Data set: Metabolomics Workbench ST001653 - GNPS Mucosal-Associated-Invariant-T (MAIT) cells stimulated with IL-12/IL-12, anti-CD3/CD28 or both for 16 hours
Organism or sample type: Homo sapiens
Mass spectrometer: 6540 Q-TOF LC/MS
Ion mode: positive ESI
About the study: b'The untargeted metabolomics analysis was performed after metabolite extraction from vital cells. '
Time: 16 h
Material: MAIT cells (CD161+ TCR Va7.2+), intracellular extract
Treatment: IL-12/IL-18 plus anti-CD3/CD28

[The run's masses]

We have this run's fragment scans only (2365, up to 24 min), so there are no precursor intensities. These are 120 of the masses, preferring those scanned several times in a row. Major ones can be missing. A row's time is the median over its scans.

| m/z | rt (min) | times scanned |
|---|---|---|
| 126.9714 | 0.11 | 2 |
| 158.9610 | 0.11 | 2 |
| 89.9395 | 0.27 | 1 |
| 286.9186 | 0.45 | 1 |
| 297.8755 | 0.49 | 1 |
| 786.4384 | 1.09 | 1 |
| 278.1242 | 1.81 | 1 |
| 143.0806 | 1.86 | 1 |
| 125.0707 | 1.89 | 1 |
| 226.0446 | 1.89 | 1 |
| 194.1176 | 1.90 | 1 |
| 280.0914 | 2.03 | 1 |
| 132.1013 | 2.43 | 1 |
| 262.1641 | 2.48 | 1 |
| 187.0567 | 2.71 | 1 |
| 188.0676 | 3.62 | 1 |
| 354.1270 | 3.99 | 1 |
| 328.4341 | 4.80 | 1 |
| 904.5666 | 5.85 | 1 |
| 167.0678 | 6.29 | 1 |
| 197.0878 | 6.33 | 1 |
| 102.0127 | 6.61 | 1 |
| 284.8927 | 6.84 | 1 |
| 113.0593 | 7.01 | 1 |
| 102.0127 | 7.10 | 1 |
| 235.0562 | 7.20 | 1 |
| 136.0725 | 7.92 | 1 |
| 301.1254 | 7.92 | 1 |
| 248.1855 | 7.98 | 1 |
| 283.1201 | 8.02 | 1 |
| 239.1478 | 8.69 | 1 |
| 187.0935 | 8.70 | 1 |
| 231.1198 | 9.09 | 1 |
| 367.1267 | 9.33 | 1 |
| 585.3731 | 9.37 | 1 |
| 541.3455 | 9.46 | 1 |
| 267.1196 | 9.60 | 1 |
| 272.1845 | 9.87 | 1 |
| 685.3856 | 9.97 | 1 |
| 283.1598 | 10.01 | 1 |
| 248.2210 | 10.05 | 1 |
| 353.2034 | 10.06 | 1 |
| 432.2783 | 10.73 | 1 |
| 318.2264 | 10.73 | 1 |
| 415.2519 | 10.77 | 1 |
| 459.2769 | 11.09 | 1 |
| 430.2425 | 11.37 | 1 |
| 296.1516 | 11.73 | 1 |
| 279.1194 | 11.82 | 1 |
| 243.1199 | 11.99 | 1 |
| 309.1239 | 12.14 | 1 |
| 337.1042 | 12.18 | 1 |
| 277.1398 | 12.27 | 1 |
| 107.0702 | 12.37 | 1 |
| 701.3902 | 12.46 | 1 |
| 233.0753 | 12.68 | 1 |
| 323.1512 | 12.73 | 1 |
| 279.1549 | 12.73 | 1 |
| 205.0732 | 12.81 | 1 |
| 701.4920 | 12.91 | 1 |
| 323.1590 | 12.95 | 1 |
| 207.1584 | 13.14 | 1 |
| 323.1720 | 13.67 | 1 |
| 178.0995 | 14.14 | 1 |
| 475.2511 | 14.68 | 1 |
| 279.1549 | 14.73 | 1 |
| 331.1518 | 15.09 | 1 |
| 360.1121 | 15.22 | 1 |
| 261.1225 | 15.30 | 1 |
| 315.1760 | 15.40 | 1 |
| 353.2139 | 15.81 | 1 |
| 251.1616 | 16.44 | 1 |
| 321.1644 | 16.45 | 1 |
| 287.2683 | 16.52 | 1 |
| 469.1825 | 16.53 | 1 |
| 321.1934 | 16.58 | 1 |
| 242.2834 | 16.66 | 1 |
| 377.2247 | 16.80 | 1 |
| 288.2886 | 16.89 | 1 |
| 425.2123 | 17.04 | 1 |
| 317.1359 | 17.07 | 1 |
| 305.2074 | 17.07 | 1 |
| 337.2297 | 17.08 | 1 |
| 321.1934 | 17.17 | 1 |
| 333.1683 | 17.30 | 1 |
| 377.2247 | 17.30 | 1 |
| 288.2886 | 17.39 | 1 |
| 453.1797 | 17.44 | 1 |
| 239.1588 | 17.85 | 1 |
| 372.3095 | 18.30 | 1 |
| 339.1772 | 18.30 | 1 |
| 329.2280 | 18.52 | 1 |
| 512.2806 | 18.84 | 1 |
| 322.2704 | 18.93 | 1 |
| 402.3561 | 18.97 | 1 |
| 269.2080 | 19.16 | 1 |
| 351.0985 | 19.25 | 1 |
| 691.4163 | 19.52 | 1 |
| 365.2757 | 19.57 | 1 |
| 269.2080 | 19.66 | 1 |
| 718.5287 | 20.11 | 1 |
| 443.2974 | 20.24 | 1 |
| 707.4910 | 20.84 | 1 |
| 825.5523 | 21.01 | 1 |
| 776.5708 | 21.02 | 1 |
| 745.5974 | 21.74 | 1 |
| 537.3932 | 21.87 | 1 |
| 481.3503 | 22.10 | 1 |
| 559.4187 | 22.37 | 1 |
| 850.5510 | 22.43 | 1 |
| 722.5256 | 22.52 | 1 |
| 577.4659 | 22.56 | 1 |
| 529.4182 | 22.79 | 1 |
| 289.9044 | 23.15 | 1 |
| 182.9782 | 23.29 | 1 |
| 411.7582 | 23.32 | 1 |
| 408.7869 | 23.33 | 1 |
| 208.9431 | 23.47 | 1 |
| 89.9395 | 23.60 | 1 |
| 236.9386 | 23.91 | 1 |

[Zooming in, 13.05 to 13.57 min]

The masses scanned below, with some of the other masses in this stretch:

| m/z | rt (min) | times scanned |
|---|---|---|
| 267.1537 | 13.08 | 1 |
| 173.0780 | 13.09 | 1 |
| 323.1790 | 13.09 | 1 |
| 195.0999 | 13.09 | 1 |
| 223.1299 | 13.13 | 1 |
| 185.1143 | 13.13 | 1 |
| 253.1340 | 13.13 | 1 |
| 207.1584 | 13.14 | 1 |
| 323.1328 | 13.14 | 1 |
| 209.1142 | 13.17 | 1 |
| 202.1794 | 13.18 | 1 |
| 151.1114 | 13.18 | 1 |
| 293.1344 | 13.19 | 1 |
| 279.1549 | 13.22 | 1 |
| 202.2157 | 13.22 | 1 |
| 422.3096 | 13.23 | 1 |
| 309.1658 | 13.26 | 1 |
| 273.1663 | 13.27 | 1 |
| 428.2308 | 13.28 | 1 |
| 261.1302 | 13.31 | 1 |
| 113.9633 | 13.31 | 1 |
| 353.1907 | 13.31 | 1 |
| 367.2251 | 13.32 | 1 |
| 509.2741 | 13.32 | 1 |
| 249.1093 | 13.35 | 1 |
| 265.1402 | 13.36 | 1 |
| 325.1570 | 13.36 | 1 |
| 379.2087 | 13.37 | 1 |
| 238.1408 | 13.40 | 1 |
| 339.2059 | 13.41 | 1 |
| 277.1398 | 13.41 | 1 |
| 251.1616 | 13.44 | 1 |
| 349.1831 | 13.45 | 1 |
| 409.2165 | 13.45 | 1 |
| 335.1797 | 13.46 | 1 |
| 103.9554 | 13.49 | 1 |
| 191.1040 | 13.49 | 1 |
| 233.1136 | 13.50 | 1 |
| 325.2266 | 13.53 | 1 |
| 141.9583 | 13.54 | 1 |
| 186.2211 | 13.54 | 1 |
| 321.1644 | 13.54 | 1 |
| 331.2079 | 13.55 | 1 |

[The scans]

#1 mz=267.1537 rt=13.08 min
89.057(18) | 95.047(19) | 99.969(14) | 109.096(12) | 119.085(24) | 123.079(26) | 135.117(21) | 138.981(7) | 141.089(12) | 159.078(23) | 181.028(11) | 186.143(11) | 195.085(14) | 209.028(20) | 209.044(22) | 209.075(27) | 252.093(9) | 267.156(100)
Unknown.

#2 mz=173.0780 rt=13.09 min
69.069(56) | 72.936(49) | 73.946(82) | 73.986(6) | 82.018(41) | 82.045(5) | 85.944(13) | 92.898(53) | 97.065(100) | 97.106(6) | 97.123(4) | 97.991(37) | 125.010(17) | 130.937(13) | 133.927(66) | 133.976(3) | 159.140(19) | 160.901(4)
Reads as inorganic or metal-containing ion. This scan alone may not settle the call.

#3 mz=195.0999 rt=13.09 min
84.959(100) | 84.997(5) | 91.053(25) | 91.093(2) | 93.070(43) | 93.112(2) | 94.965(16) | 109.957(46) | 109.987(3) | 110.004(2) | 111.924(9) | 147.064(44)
Not annotated.

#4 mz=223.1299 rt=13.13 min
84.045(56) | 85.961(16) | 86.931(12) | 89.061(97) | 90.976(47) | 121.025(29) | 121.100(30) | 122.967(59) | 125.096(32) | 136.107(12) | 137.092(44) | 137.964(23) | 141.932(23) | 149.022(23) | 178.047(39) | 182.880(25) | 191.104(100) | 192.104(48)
Mass differences fit CH4O to 191.104.

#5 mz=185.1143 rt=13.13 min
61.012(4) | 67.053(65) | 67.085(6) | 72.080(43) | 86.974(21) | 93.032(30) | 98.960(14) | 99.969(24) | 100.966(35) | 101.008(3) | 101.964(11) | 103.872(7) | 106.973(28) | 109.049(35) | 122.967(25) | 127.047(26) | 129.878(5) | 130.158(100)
No confident match or formula.

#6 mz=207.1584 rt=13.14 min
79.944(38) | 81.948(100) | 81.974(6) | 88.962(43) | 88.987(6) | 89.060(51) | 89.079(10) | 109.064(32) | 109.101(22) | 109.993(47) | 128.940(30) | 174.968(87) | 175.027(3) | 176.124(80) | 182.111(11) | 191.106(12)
No annotation.

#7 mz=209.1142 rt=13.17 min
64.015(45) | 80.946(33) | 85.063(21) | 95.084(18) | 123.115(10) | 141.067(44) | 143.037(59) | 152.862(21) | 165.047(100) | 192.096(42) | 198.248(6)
Ion formula probably C10H18NaO3+. This scan alone may not settle the call. Some main peaks are unassigned, so the spectrum may be mixed.

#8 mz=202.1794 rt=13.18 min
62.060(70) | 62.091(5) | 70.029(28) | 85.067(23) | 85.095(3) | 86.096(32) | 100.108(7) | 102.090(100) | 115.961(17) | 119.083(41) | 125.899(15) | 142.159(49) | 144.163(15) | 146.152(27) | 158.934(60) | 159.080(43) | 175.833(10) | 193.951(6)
Ion formula probably C11H24NO2+.

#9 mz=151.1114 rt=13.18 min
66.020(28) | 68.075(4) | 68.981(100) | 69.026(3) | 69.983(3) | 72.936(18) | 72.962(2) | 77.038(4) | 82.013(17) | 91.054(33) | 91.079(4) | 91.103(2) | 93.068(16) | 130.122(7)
Ion C10H15O+, likely [M+H]+ of C10H14O; structure open. Some main peaks are unassigned, so the spectrum may be mixed.

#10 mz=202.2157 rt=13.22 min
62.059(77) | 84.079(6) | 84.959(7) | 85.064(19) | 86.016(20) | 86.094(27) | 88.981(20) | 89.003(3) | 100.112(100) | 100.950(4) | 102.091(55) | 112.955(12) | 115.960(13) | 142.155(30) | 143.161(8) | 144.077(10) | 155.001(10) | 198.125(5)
Ion C12H28NO+, likely [M+H]+ of C12H27NO; structure open.

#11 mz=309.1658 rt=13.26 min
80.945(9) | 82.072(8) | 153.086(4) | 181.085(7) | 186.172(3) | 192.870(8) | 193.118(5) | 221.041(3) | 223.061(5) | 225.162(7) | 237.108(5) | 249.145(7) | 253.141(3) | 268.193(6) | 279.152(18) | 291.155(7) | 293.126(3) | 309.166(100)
Mass differences fit H2O to 291.155, C2H4O2 to 249.145.

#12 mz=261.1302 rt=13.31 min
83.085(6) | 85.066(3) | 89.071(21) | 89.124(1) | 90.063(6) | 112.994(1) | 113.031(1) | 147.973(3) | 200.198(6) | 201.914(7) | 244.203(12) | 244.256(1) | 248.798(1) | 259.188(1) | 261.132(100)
No annotation.

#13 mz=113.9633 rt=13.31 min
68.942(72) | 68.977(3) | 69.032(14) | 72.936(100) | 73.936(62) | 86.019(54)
Reads as inorganic or metal-containing ion.

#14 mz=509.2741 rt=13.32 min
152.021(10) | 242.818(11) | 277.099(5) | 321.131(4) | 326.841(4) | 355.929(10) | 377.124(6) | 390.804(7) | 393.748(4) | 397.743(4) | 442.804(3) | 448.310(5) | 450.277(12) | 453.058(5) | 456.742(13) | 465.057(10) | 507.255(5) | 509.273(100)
Unknown.

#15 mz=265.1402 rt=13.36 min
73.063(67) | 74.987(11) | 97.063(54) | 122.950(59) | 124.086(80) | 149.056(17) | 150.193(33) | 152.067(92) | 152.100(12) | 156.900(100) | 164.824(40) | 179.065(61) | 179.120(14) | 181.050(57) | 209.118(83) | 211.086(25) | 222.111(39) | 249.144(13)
No confident match or formula.

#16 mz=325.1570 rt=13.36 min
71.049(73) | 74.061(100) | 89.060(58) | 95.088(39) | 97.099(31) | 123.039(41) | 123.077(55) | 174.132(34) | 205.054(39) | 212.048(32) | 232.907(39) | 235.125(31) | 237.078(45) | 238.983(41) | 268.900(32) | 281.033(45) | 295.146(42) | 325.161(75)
Mass differences fit CH2O to 295.146.

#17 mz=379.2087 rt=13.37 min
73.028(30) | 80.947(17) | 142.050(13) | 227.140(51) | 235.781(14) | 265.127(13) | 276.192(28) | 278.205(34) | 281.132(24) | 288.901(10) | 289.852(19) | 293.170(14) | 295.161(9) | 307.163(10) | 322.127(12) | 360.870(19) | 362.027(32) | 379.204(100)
Unassigned.

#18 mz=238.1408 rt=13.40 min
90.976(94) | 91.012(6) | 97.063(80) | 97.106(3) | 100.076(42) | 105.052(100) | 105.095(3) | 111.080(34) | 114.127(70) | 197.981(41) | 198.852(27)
Unknown.

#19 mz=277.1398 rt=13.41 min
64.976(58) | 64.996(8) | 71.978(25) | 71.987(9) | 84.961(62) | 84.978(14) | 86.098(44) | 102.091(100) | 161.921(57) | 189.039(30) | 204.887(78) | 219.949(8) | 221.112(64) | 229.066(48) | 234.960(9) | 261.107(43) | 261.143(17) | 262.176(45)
Unknown.

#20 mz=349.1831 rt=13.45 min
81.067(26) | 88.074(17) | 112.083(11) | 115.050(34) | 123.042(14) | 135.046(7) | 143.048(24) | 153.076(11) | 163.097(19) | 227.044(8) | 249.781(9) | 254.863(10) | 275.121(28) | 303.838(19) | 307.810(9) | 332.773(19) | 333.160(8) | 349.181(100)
Unknown.

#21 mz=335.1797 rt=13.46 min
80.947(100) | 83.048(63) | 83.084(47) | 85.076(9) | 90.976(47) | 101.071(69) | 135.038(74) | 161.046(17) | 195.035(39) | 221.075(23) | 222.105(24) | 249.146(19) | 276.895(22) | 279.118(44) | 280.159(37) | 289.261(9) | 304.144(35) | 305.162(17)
Mass differences fit C4H8 to 279.118.

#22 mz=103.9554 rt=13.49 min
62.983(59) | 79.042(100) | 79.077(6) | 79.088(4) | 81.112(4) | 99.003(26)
Reads as inorganic or metal-containing ion. This scan alone may not settle the call.

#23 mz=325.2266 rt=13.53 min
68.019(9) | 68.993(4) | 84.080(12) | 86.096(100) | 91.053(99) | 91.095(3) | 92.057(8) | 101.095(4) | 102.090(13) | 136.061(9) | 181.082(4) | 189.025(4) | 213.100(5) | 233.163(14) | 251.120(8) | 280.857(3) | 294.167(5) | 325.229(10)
Unknown.

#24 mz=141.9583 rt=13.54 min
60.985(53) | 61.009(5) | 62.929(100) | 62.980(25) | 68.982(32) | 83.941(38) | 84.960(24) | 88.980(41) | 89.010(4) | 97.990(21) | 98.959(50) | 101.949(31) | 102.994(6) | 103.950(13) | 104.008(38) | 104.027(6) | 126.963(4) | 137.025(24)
Reads as inorganic or metal-containing ion.

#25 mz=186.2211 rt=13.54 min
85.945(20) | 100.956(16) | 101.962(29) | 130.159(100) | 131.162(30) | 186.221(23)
Composition C12H28N+; not identified further.
Fragment ions: 186.221 = C12H28N+ precursor; 130.159 = C8H20N+

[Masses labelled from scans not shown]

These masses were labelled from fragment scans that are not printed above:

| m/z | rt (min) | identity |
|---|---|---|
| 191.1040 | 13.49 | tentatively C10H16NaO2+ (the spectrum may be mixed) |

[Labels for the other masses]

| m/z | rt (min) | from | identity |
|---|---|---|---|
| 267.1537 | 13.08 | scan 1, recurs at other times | unassigned (perhaps background, or a peak's tail) |
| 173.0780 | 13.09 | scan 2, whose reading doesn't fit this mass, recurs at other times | unassigned (perhaps background, or a peak's tail) |
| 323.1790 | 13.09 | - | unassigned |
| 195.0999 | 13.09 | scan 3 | unassigned |
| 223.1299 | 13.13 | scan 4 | unassigned |
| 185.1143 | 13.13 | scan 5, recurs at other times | unassigned (perhaps background, or a peak's tail) |
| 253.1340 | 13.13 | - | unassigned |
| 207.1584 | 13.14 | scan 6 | unassigned |
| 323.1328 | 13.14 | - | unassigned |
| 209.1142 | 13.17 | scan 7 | tentatively C10H18NaO3+ (the spectrum may be mixed) |
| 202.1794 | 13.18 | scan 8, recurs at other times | tentatively C11H24NO2+ (perhaps background, or a peak's tail) |
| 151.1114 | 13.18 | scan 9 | probably C10H14O [M+H]+ (the spectrum may be mixed) |
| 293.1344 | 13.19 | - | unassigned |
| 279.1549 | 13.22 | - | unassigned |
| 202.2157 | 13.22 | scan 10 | probably C12H27NO [M+H]+ |
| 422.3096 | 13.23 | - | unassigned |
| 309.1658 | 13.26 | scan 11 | unassigned |
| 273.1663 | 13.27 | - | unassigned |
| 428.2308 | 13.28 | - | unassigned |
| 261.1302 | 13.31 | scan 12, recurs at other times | unassigned (perhaps background, or a peak's tail) |
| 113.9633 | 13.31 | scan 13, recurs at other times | probably an inorganic or metal-containing ion (perhaps background, or a peak's tail) |
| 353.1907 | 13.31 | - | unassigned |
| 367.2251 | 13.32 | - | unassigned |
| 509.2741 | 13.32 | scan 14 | unassigned |
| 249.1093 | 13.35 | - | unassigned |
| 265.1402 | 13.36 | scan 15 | unassigned |
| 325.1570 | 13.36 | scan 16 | unassigned |
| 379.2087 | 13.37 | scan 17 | unassigned |
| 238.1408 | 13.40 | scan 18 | unassigned |
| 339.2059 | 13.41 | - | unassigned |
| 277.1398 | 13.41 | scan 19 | unassigned |
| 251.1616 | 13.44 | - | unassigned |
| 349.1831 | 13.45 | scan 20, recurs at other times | unassigned (perhaps background, or a peak's tail) |
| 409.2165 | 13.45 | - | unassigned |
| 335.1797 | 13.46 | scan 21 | unassigned |
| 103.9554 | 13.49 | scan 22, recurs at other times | probably an inorganic or metal-containing ion (perhaps background, or a peak's tail) |
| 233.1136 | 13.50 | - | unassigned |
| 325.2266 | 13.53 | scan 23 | unassigned |
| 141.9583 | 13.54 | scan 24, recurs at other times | probably an inorganic or metal-containing ion (perhaps background, or a peak's tail) |
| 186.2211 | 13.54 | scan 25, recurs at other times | C12H28N+ (perhaps background, or a peak's tail) |
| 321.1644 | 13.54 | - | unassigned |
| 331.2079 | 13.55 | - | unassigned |